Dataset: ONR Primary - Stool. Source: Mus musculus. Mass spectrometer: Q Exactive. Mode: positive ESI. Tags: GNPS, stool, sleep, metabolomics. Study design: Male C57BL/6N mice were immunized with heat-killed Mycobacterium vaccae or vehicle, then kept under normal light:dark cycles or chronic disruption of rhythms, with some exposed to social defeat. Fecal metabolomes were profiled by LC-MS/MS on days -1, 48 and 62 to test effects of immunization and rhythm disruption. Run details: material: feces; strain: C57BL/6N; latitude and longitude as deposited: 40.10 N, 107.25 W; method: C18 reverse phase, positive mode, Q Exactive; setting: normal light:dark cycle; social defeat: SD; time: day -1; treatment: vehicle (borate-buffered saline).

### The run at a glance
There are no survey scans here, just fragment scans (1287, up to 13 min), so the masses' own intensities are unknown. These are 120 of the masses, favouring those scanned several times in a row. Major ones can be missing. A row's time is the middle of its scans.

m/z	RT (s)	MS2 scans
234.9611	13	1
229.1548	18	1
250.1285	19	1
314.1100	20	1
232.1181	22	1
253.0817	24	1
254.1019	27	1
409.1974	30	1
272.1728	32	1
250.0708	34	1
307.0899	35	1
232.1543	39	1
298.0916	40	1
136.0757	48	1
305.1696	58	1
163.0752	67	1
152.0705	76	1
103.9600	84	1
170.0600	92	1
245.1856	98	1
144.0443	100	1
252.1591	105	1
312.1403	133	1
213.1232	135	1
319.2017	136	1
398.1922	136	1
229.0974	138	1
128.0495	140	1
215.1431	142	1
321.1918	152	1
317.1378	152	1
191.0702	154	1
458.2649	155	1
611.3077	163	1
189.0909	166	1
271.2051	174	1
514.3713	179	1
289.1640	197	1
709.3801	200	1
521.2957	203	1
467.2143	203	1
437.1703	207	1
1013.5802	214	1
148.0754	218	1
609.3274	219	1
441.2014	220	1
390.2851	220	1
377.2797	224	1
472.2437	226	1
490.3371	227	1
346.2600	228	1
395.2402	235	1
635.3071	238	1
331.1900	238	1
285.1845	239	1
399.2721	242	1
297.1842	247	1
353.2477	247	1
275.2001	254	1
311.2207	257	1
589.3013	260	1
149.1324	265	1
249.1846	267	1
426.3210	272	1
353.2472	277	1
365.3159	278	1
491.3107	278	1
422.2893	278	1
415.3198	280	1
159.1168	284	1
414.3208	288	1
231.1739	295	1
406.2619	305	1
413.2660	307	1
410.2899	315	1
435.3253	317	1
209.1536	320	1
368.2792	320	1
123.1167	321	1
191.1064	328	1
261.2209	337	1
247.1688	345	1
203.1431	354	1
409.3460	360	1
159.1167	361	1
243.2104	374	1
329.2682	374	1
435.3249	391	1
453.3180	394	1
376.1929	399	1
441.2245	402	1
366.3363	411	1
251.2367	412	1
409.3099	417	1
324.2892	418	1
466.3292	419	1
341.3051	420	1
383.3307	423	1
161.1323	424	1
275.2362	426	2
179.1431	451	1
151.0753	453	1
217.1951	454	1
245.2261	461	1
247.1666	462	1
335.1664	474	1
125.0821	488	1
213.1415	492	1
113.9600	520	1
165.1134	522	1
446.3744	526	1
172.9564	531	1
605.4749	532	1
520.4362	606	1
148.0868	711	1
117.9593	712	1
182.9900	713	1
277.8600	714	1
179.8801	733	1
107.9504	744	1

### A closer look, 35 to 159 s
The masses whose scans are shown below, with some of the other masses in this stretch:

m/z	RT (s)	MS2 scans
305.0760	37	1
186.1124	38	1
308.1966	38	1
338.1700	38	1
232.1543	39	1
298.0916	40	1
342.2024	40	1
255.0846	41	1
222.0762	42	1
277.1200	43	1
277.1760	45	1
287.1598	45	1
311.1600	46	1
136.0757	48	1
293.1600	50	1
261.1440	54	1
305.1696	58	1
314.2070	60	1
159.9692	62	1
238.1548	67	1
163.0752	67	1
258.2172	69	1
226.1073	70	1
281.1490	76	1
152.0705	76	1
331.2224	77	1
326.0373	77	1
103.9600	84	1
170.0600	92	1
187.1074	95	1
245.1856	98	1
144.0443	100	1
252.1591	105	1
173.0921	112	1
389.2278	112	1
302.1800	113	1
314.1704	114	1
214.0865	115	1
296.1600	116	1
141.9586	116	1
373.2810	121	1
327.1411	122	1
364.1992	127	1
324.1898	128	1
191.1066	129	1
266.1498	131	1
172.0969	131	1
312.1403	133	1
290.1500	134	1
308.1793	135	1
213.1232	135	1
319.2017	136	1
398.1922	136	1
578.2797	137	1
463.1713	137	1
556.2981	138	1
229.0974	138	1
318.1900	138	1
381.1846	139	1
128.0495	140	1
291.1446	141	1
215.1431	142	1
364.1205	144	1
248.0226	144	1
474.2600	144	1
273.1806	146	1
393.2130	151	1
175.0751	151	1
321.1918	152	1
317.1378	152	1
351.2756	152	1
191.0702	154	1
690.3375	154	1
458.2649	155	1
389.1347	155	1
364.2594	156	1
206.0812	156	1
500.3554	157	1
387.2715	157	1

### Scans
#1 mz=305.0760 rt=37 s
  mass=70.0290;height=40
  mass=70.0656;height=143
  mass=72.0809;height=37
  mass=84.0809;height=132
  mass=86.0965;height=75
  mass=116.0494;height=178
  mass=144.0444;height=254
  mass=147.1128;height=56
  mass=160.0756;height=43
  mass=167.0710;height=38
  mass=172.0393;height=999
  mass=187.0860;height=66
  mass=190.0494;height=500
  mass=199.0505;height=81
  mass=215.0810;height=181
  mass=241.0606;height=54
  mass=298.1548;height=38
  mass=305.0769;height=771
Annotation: Ion C14H13N2O6+, likely [M+H]+ of C14H12N2O6; structure open. Likely class: Carboxylic acids and derivatives.
Peaks: 70.0290 = C3H4NO+ | 70.0656 = C4H8N+ | 116.0494 = C8H6N+ | 144.0444 = C9H6NO+ | 160.0756 = C10H10NO+ | 172.0393 = C10H6NO2+ | 187.0860 = C11H11N2O+ | 190.0494 = C10H8NO3+ | 199.0505 = C11H7N2O2+ | 215.0810 = C12H11N2O2+ (loss of C2H2O4) | 241.0606 = C13H9N2O3+ (loss of CH2O2 + H2O) | 305.0769 = precursor
Candidates for C14H12N2O6 [M+H]+, with the chance of each: 2-(2-oxo-1,2-dihydroquinoline-4-carboxamido)succinic acid, O=C(O)CC(NC(=O)c1cc(O)nc2ccccc12)C(=O)O (0.18) | not listed (0.82)

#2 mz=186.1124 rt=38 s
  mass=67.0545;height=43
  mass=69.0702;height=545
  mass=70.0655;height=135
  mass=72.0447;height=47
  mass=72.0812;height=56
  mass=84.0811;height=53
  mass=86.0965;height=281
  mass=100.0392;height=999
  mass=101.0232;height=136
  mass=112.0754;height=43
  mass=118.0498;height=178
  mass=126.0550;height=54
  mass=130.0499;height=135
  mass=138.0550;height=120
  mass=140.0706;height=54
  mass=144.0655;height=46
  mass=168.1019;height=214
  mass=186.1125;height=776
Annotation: Composition C9H16NO3+; not identified further.
Peaks: 67.0545 = C5H7+ | 69.0702 = C5H9+ | 70.0655 = C4H8N+ | 72.0447 = C3H6NO+ | 72.0812 = C4H10N+ | 84.0811 = C5H10N+ | 86.0965 = C5H12N+ | 100.0392 = C4H6NO2+ (loss of C5H10O) | 101.0232 = C4H5O3+ (loss of C5H11N) | 112.0754 = C6H10NO+ (loss of C3H6O2) | 118.0498 = C4H8NO3+ (loss of C5H8) | 126.0550 = C6H8NO2+ (loss of C3H8O) | 130.0499 = C5H8NO3+ (loss of C4H8) | 138.0550 = C7H8NO2+ | 140.0706 = C7H10NO2+ (loss of C2H6O) | 144.0655 = C6H10NO3+ (loss of C3H6) | 168.1019 = C9H14NO2+ (loss of H2O) | 186.1125 = precursor

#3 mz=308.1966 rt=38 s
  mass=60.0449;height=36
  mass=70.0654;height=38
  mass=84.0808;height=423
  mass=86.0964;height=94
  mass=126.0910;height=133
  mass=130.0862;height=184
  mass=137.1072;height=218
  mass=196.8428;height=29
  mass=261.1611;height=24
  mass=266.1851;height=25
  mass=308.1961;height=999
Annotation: Composition C16H26N3O3+; not identified further. Likely class: Carboxylic acids and derivatives.
Peaks: 60.0449 = C2H6NO+ | 70.0654 = C4H8N+ | 84.0808 = C5H10N+ | 86.0964 = C5H12N+ | 126.0910 = C7H12NO+ | 130.0862 = C6H12NO2+ | 137.1072 = C8H13N2+ | 308.1961 = precursor
Candidates for C16H25N3O3 [M+H]+, with the chance of each: CC(=O)NC(CCCCn1c(C)nc2c1CCCC2)C(=O)O (in silico) (0.09) | CC(=O)NC(CCCCn1ccnc1C1CCCC1)C(=O)O (in silico) (0.04) | not listed (0.87)

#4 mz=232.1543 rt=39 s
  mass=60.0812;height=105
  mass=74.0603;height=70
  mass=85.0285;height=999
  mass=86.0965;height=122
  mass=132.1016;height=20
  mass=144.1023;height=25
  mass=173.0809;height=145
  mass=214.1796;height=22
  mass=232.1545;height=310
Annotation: C11H22NO4, seen as [M]+: CAR 4:0. Branching and the place of the chain on the backbone are not determined. Belongs to acylcarnitine.
Peaks: 60.0812 = C3H10N+ | 85.0285 = C4H5O2+ | 144.1023 = C7H14NO2+ (loss of C4H8O2) | 173.0809 = C8H13O4+ (loss of C3H9N) | 232.1545 = precursor

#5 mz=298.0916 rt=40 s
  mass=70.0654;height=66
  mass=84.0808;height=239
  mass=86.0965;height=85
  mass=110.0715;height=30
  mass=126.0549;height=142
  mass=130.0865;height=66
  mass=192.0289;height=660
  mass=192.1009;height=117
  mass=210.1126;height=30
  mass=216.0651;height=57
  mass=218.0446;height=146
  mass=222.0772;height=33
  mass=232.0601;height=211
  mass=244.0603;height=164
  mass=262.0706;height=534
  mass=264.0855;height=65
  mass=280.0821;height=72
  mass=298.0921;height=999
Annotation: Ion C13H16NO7+, likely [M+H]+ of C13H15NO7; structure open.
Peaks: 70.0654 = C4H8N+ | 84.0808 = C5H10N+ | 86.0965 = C5H12N+ | 126.0549 = C6H8NO2+ | 130.0865 = C6H12NO2+ | 192.0289 = C9H6NO4+ | 210.1126 = C11H16NO3+ (loss of C2O4) | 216.0651 = C12H10NO3+ | 218.0446 = C11H8NO4+ | 232.0601 = C12H10NO4+ | 244.0603 = C13H10NO4+ (loss of 3 H2O) | 262.0706 = C13H12NO5+ (loss of 2 H2O) | 280.0821 = C13H14NO6+ (loss of H2O) | 298.0921 = precursor

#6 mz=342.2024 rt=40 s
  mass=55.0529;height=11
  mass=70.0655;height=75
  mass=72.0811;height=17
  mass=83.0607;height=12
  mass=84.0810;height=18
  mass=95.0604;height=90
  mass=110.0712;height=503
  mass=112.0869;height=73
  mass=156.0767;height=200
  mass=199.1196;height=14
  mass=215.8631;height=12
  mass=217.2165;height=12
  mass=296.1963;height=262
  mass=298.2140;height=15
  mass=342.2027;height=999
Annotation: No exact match. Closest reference: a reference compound, CCCCCCCCC(=O)NC(Cc1c[nH]cn1)C(=O)O ([M+H]+ 296.1969), shifted by +46.0055 (+CH2O2). So [M+H]+ of C16H27N3O5. The link is tentative.
Peaks: 70.0655 = C4H8N+ | 72.0811 = C4H10N+ | 83.0607 = C4H7N2+ | 84.0810 = C5H10N+ | 95.0604 = C5H7N2+ | 110.0712 = C5H8N3+ | 112.0869 = C5H10N3+ | 156.0767 = C6H10N3O2+ | 296.1963 = C15H26N3O3+ (loss of CH2O2) | 342.2027 = precursor

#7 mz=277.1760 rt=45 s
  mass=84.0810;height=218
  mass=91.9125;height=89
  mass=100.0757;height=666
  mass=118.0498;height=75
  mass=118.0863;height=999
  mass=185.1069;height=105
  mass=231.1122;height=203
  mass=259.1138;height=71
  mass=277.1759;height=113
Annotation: Ion C12H25N2O5+, likely [M+H]+ of C12H24N2O5; structure open. Likely class: Carboxylic acids and derivatives.
Peaks: 84.0810 = C5H10N+ | 100.0757 = C5H10NO+ | 118.0498 = C4H8NO3+ | 118.0863 = C5H12NO2+ | 277.1759 = precursor

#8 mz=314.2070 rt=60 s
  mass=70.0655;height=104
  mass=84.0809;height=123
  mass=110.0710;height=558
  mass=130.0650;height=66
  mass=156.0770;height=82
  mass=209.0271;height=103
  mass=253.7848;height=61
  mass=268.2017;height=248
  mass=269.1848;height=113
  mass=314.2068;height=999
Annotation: Composition C15H28N3O4+; not identified further.
Peaks: 70.0655 = C4H8N+ | 84.0809 = C5H10N+ | 110.0710 = C5H8N3+ | 130.0650 = C9H8N+ | 156.0770 = C6H10N3O2+ | 268.2017 = C14H26N3O2+ (loss of CH2O2) | 314.2068 = precursor

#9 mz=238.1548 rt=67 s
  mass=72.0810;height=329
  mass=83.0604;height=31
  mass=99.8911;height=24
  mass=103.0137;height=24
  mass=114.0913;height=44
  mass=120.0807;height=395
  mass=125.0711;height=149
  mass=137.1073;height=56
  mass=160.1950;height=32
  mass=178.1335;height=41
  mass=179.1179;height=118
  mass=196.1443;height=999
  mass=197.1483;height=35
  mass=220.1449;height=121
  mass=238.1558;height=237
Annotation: Ion C12H20N3O2+, likely [M+H]+ of C12H19N3O2; structure open.
Peaks: 72.0810 = C4H10N+ | 114.0913 = C6H12NO+ | 120.0807 = C8H10N+ | 125.0711 = C6H9N2O+ | 137.1073 = C8H13N2+ | 178.1335 = C10H16N3+ (loss of C2H4O2) | 179.1179 = C10H15N2O+ (loss of C2H5NO) | 196.1443 = C10H18N3O+ (loss of C2H2O) | 220.1449 = C12H18N3O+ (loss of H2O) | 238.1558 = precursor

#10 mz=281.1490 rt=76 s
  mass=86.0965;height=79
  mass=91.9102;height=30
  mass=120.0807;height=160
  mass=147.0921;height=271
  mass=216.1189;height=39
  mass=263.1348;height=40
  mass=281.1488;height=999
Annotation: Ion C14H21N2O4+, likely [M+H]+ of C14H20N2O4; structure open.
Peaks: 86.0965 = C5H12N+ | 120.0807 = C8H10N+ | 147.0921 = C9H11N2+ | 281.1488 = precursor

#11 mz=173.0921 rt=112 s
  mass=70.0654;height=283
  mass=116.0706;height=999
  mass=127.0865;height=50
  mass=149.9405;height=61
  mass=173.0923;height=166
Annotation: Composition C7H13N2O3+; not identified further. Likely class: Carboxylic acids and derivatives.
Peaks: 70.0654 = C4H8N+ | 116.0706 = C5H10NO2+ (loss of C2H3NO) | 127.0865 = C6H11N2O+ (loss of CH2O2) | 173.0923 = precursor

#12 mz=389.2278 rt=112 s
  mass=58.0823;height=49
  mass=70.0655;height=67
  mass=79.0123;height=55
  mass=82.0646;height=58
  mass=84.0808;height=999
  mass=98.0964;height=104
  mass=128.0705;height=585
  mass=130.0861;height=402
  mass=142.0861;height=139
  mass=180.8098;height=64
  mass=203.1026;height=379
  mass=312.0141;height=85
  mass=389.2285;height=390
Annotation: Ion C18H33N2O7+, likely [M+H]+ of C18H32N2O7; structure open.
Peaks: 70.0655 = C4H8N+ | 82.0646 = C5H8N+ | 84.0808 = C5H10N+ | 98.0964 = C6H12N+ | 128.0705 = C6H10NO2+ | 130.0861 = C6H12NO2+ | 142.0861 = C7H12NO2+ | 203.1026 = C8H15N2O4+ | 389.2285 = precursor

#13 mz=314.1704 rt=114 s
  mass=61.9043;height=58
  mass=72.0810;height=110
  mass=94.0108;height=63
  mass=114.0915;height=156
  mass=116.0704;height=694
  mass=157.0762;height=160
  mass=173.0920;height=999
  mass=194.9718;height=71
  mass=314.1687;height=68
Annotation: Ion C14H24N3O5+, likely [M+H]+ of C14H23N3O5; structure open.
Peaks: 72.0810 = C4H10N+ | 114.0915 = C6H12NO+ | 116.0704 = C5H10NO2+ | 157.0762 = C10H9N2+ | 173.0920 = C7H13N2O3+ | 314.1687 = precursor
Candidates for C14H23N3O5 [M+H]+, with the chance of each: CC(=O)NC(C(=O)NCC(=O)N1CCCC1C(=O)O)C(C)C (in silico) (0.17) | not listed (0.83)

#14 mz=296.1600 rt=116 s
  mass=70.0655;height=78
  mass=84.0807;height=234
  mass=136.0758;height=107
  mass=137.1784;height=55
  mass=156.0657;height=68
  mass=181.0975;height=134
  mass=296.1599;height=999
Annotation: Ion C14H22N3O4+, likely [M+H]+ of C14H21N3O4; structure open.
Peaks: 70.0655 = C4H8N+ | 84.0807 = C5H10N+ | 136.0758 = C8H10NO+ | 156.0657 = C7H10NO3+ | 181.0975 = C9H13N2O2+ | 296.1599 = precursor

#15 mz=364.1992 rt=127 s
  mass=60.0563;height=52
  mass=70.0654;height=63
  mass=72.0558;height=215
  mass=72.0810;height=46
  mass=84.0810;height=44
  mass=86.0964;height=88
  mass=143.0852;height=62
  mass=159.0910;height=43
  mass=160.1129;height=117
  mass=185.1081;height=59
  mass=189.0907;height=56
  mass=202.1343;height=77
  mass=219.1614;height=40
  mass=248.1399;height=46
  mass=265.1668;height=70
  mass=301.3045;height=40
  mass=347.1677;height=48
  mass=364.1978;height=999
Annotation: Fragments with one fitting formula: 143.0852 C11H11+, 86.0964 C5H12N+, 84.0810 C5H10N+, 72.0810 C4H10N+, 72.0558 C2H6N3+, 70.0654 C4H8N+. Commonly read as 86.0964 (leucine or isoleucine immonium), 84.0810 (lysine or pipecolate immonium), 70.0654 (proline immonium), though other structures fit.

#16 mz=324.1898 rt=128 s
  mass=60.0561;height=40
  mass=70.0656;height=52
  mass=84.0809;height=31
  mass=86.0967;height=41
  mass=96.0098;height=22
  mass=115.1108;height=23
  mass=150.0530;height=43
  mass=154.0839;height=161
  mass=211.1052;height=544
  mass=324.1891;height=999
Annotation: Ion C14H27N3NaO4+, likely [M+Na]+ of C14H27N3O4; structure open.
Peaks: 70.0656 = C4H8N+ | 84.0809 = C5H10N+ | 86.0967 = C5H12N+ | 150.0530 = C6H9NNaO2+ | 154.0839 = C6H13NNaO2+ | 211.1052 = C8H16N2NaO3+ | 324.1891 = precursor

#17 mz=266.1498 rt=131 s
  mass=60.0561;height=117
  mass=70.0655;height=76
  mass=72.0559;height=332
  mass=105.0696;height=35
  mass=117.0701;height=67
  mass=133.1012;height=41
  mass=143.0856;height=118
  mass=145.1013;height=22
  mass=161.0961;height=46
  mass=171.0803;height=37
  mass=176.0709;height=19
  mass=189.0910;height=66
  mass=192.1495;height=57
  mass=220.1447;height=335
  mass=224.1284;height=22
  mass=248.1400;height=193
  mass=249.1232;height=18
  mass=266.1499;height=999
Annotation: Ion C13H20N3O3+, likely [M+H]+ of C13H19N3O3; structure open.
Peaks: 70.0655 = C4H8N+ | 105.0696 = C8H9+ | 117.0701 = C9H9+ | 133.1012 = C10H13+ | 143.0856 = C11H11+ | 145.1013 = C11H13+ | 161.0961 = C11H13O+ | 171.0803 = C12H11O+ | 176.0709 = C10H10NO2+ (loss of C3H10N2O) | 189.0910 = C12H13O2+ (loss of CH7N3O) | 192.1495 = C11H18N3+ (loss of C2H2O3) | 220.1447 = C12H18N3O+ (loss of CH2O2) | 224.1284 = C12H18NO3+ (loss of CH2N2) | 248.1400 = C13H18N3O2+ (loss of H2O) | 249.1232 = C13H17N2O3+ (loss of NH3) | 266.1499 = precursor

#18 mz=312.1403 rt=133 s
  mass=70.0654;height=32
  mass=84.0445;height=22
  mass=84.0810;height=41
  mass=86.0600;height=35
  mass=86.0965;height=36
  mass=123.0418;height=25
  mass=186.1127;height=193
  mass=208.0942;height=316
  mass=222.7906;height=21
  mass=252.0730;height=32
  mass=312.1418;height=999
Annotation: Fragments with one fitting formula: 86.0965 C5H12N+, 86.0600 C4H8NO+, 84.0810 C5H10N+, 84.0445 C4H6NO+, 70.0654 C4H8N+.

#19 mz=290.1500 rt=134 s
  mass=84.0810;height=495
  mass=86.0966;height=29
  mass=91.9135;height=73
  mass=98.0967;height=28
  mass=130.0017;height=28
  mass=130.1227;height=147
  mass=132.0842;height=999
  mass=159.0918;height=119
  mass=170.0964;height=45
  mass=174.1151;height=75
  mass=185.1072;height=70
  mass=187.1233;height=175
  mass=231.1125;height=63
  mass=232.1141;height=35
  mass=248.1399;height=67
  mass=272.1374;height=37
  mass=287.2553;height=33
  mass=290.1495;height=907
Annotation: Best ion formula, uncertain: C15H20N3O3+. This ion alone may not settle the call.

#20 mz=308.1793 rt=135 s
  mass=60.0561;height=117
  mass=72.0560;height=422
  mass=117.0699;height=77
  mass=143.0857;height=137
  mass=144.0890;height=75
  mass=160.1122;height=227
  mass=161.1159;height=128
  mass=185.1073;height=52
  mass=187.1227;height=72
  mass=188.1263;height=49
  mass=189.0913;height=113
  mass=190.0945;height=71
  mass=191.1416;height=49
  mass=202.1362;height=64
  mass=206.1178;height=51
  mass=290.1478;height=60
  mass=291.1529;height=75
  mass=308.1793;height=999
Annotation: Candidate ion formulas, none certain: C16H26N3OS+, score 0.28. Neutral losses: NH3 to 291.1529. Fragments with one fitting formula: 160.1122 C11H14N+, 143.0857 C11H11+, 117.0699 C9H9+, 72.0560 C2H6N3+.

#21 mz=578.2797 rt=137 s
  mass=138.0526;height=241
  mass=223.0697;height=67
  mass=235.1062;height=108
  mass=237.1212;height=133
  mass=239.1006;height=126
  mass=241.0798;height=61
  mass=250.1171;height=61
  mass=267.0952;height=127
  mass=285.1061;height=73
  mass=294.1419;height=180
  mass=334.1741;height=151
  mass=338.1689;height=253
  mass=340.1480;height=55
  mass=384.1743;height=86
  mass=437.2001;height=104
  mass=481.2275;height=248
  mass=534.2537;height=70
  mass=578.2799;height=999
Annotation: Ion C25H41N5NaO9+, likely [M+Na]+ of C25H41N5O9; structure open.
Peaks: 138.0526 = C5H9NNaO2+ | 223.0697 = C8H12N2NaO4+ | 237.1212 = C10H18N2NaO3+ | 239.1006 = C9H16N2NaO4+ | 241.0798 = C8H14N2NaO5+ | 250.1171 = C10H17N3NaO3+ | 267.0952 = C10H16N2NaO5+ | 285.1061 = C10H18N2NaO6+ | 334.1741 = C15H25N3NaO4+ | 338.1689 = C14H25N3NaO5+ | 340.1480 = C13H23N3NaO6+ | 384.1743 = C15H27N3NaO7+ | 437.2001 = C18H30N4NaO7+ | 578.2799 = precursor

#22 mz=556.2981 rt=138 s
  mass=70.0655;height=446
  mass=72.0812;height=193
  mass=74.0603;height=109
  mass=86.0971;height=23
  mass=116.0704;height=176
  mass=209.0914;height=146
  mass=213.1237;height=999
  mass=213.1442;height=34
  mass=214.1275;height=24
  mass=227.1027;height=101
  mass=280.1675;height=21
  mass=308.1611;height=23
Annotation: Elutes with scan 21, and together they fit one molecule, C25H41N5O9, as [M+Na]+ there and [M+H]+ here. So this ion is probably C25H42N5O9+.
Peaks: 70.0655 = C4H8N+ | 72.0812 = C4H10N+ | 74.0603 = C3H8NO+ | 116.0704 = C5H10NO2+ | 209.0914 = C10H13N2O3+ | 213.1237 = C10H17N2O3+ | 227.1027 = C10H15N2O4+

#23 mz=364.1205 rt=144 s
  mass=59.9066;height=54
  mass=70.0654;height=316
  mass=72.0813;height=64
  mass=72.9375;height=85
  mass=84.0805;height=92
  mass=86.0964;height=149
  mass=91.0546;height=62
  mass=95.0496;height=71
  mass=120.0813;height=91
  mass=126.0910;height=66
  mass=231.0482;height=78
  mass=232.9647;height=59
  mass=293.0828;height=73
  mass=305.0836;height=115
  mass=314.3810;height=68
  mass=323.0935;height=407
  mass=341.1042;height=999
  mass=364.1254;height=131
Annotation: Fragments with one fitting formula: 126.0910 C7H12NO+, 120.0813 C8H10N+, 95.0496 C6H7O+, 91.0546 C7H7+, 86.0964 C5H12N+, 84.0805 C5H10N+, 72.0813 C4H10N+, 70.0654 C4H8N+. Commonly read as 70.0654 (proline immonium), though other structures fit.

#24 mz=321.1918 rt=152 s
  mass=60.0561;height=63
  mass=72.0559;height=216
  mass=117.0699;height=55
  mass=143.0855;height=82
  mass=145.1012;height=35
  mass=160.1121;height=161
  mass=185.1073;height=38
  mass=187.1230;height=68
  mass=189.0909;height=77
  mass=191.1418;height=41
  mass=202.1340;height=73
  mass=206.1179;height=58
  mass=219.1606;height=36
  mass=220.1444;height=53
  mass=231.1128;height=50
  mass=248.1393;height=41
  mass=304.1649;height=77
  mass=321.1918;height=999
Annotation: Ion C16H25N4O3+, likely [M+H]+ of C16H24N4O3; structure open. Likely class: Carboxylic acids and derivatives.
Peaks: 117.0699 = C9H9+ | 143.0855 = C11H11+ | 145.1012 = C11H13+ | 160.1121 = C11H14N+ | 185.1073 = C12H13N2+ | 187.1230 = C12H15N2+ | 189.0909 = C12H13O2+ | 191.1418 = C11H17N3+• | 202.1340 = C12H16N3+ | 206.1179 = C12H16NO2+ | 219.1606 = C12H19N4+ | 220.1444 = C12H18N3O+ | 231.1128 = C13H15N2O2+ (loss of C3H10N2O) | 248.1393 = C13H18N3O2+ (loss of C3H7NO) | 304.1649 = C16H22N3O3+ (loss of NH3) | 321.1918 = precursor

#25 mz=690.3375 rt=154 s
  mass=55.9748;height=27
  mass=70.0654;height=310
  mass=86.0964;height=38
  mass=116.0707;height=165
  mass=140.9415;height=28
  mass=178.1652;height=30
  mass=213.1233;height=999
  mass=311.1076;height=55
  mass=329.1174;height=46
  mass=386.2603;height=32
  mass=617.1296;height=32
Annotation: Ion C30H52N5O11S+, likely [M+H]+ of C30H51N5O11S; structure open.
Peaks: 70.0654 = C4H8N+ | 116.0707 = C5H10NO2+ | 213.1233 = C10H17N2O3+
Candidates for C30H51N5O11S [M+H]+, with the chance of each: CSCCC(NCC(=O)C(O)C(O)C(O)CO)C(=O)NC(C)C(=O)NC(CC(C)C)C(=O)N1CCCC1C(=O)N1CCCC1C(=O)O (in silico) (0.20) | not listed (0.80)

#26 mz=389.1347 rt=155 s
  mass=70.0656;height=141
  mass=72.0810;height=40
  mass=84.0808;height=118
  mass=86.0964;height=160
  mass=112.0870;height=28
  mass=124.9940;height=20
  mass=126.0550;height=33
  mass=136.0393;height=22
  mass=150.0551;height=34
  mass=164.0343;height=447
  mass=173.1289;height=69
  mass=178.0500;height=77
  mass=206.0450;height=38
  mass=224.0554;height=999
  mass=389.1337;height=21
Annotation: Ion C19H21N2O7+, likely [M+H]+ of C19H20N2O7; structure open. Likely class: Carboxylic acids and derivatives.
Peaks: 70.0656 = C4H8N+ | 84.0808 = C5H10N+ | 86.0964 = C5H12N+ | 164.0343 = C8H6NO3+ | 178.0500 = C9H8NO3+ | 224.0554 = C10H10NO5+ | 389.1337 = precursor

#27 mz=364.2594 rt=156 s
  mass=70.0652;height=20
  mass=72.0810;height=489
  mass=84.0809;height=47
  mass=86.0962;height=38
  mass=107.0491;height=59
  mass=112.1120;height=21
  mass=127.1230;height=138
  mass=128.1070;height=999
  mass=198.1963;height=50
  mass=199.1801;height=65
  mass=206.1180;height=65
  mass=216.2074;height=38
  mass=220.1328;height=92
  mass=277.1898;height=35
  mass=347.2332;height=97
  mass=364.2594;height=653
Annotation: Ion C20H34N3O3+, likely [M+H]+ of C20H33N3O3; structure open.
Peaks: 72.0810 = C4H10N+ | 84.0809 = C5H10N+ | 107.0491 = C7H7O+ | 127.1230 = C7H15N2+ | 128.1070 = C7H14NO+ | 198.1963 = C11H24N3+ | 199.1801 = C11H23N2O+ | 206.1180 = C12H16NO2+ | 220.1328 = C13H18NO2+ | 347.2332 = C20H31N2O3+ (loss of NH3) | 364.2594 = precursor

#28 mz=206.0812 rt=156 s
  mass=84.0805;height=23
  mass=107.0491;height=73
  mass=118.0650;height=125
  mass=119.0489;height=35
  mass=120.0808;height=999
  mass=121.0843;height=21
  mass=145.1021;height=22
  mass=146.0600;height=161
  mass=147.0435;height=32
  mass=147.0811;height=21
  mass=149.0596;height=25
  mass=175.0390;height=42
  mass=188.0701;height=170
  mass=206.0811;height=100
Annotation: Composition C11H12NO3+; not identified further.
Peaks: 107.0491 = C7H7O+ (loss of C4H5NO2) | 118.0650 = C8H8N+ (loss of C3H4O3) | 120.0808 = C8H10N+ (loss of C3H2O3) | 146.0600 = C9H8NO+ (loss of C2H4O2) | 175.0390 = C10H7O3+ (loss of CH5N) | 188.0701 = C11H10NO2+ (loss of H2O) | 206.0811 = precursor
Candidates for C11H11NO3 [M+H]+, with the chance of each: 3-(2,3-dihydroindol-1-yl)-3-oxopropanoic acid, O=C(O)CC(=O)N1CCc2ccccc21 (0.12) | O=C(O)CC(=O)NC=Cc1ccccc1 (in silico) (0.03) | not listed (0.85)

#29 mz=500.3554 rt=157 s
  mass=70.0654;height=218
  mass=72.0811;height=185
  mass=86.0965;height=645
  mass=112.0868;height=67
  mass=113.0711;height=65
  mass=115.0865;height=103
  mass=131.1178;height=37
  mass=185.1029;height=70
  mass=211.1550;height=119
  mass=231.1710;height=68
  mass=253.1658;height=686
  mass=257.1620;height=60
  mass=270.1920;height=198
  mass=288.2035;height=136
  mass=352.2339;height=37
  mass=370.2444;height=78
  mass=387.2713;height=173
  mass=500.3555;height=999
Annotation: Ion C23H46N7O5+, likely [M+H]+ of C23H45N7O5; structure open. Likely class: Polypeptides.
Peaks: 70.0654 = C4H8N+ | 72.0811 = C4H10N+ | 86.0965 = C5H12N+ | 112.0868 = C5H10N3+ | 113.0711 = C5H9N2O+ | 115.0865 = C5H11N2O+ | 131.1178 = C6H15N2O+ | 185.1029 = C7H13N4O2+ | 211.1550 = C10H19N4O+ | 231.1710 = C11H23N2O3+ | 253.1658 = C12H21N4O2+ | 270.1920 = C12H24N5O2+ | 288.2035 = C12H26N5O3+ | 352.2339 = C17H30N5O3+ | 370.2444 = C17H32N5O4+ | 387.2713 = C17H35N6O4+ | 500.3555 = precursor

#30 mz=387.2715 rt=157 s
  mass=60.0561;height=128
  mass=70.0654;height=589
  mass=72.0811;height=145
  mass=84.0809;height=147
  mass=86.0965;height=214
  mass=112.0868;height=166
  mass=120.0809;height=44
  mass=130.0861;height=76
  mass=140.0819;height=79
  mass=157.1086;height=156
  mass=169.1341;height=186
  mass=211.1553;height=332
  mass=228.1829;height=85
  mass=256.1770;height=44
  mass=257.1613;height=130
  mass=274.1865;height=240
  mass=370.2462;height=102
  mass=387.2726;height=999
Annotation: Composition C17H35N6O4+; not identified further. Likely class: Polypeptides.
Peaks: 70.0654 = C4H8N+ | 72.0811 = C4H10N+ | 84.0809 = C5H10N+ | 86.0965 = C5H12N+ | 112.0868 = C5H10N3+ | 120.0809 = C8H10N+ | 130.0861 = C6H12NO2+ | 140.0819 = C6H10N3O+ | 157.1086 = C6H13N4O+ | 169.1341 = C9H17N2O+ | 211.1553 = C10H19N4O+ | 256.1770 = C11H22N5O2+ | 257.1613 = C11H21N4O3+ | 274.1865 = C11H24N5O3+ | 370.2462 = C17H32N5O4+ (loss of NH3) | 387.2726 = precursor

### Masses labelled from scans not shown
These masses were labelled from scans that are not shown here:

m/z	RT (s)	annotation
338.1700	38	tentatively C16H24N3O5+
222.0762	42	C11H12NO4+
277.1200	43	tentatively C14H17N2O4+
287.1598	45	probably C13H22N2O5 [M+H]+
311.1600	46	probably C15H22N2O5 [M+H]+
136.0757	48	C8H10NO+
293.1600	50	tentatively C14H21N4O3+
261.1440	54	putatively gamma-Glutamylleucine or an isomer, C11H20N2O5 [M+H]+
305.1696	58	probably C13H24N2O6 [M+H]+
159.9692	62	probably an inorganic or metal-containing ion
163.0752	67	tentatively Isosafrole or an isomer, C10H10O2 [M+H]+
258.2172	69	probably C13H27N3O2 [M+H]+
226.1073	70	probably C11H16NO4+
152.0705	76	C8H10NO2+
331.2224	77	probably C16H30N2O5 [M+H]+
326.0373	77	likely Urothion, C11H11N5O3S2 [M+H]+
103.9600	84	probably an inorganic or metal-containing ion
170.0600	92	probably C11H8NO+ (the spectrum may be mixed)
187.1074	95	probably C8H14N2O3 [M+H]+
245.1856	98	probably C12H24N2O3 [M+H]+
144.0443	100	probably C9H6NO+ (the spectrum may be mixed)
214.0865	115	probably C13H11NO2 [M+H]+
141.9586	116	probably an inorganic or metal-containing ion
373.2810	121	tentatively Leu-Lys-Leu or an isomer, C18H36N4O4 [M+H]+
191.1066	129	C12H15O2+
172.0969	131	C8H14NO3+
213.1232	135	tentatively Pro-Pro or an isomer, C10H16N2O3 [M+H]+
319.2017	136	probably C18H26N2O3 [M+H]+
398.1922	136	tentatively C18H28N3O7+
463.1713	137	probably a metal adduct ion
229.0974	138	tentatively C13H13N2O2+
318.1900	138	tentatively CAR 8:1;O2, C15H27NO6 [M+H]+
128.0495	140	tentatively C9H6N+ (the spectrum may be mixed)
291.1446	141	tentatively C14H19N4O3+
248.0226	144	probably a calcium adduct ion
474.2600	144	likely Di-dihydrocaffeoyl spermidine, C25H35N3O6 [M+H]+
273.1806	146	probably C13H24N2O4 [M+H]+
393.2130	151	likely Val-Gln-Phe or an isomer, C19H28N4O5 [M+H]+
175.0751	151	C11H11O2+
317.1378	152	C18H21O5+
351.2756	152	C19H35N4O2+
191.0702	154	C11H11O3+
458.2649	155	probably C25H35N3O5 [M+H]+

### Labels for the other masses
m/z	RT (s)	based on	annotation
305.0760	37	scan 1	probably C14H12N2O6 [M+H]+
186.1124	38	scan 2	C9H16NO3+
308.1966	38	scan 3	C16H26N3O3+
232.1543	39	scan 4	putatively CAR 4:0, C11H22NO4 [M]+
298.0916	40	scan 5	probably C13H15NO7 [M+H]+
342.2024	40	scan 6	probably C16H27N3O5 [M+H]+
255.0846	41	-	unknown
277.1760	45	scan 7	probably C12H24N2O5 [M+H]+
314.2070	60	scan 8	C15H28N3O4+
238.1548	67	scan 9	probably C12H19N3O2 [M+H]+
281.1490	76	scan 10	probably C14H20N2O4 [M+H]+
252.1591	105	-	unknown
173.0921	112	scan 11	C7H13N2O3+
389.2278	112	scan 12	probably C18H32N2O7 [M+H]+
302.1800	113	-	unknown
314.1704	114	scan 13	probably C14H23N3O5 [M+H]+
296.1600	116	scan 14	probably C14H21N3O4 [M+H]+
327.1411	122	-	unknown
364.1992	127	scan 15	unknown
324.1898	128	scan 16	probably C14H27N3O4 [M+Na]+
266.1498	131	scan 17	probably C13H19N3O3 [M+H]+
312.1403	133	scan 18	unknown
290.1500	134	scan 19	tentatively C15H20N3O3+
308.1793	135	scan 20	unknown
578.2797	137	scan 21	probably C25H41N5O9 [M+Na]+
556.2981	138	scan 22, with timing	probably [M+H]+ of the molecule that gives 578.2797 (C25H41N5O9)
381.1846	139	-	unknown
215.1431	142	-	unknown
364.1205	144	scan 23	unknown
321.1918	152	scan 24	probably C16H24N4O3 [M+H]+
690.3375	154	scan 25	probably C30H51N5O11S [M+H]+
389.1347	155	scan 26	probably C19H20N2O7 [M+H]+
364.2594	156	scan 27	probably C20H33N3O3 [M+H]+
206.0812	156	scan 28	C11H12NO3+
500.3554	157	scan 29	probably C23H45N7O5 [M+H]+
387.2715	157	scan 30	C17H35N6O4+

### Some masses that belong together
- At 137 s, 2 masses probably come from one molecule, C25H41N5O9: 578.2797 [M+Na]+ and 556.2981 [M+H]+.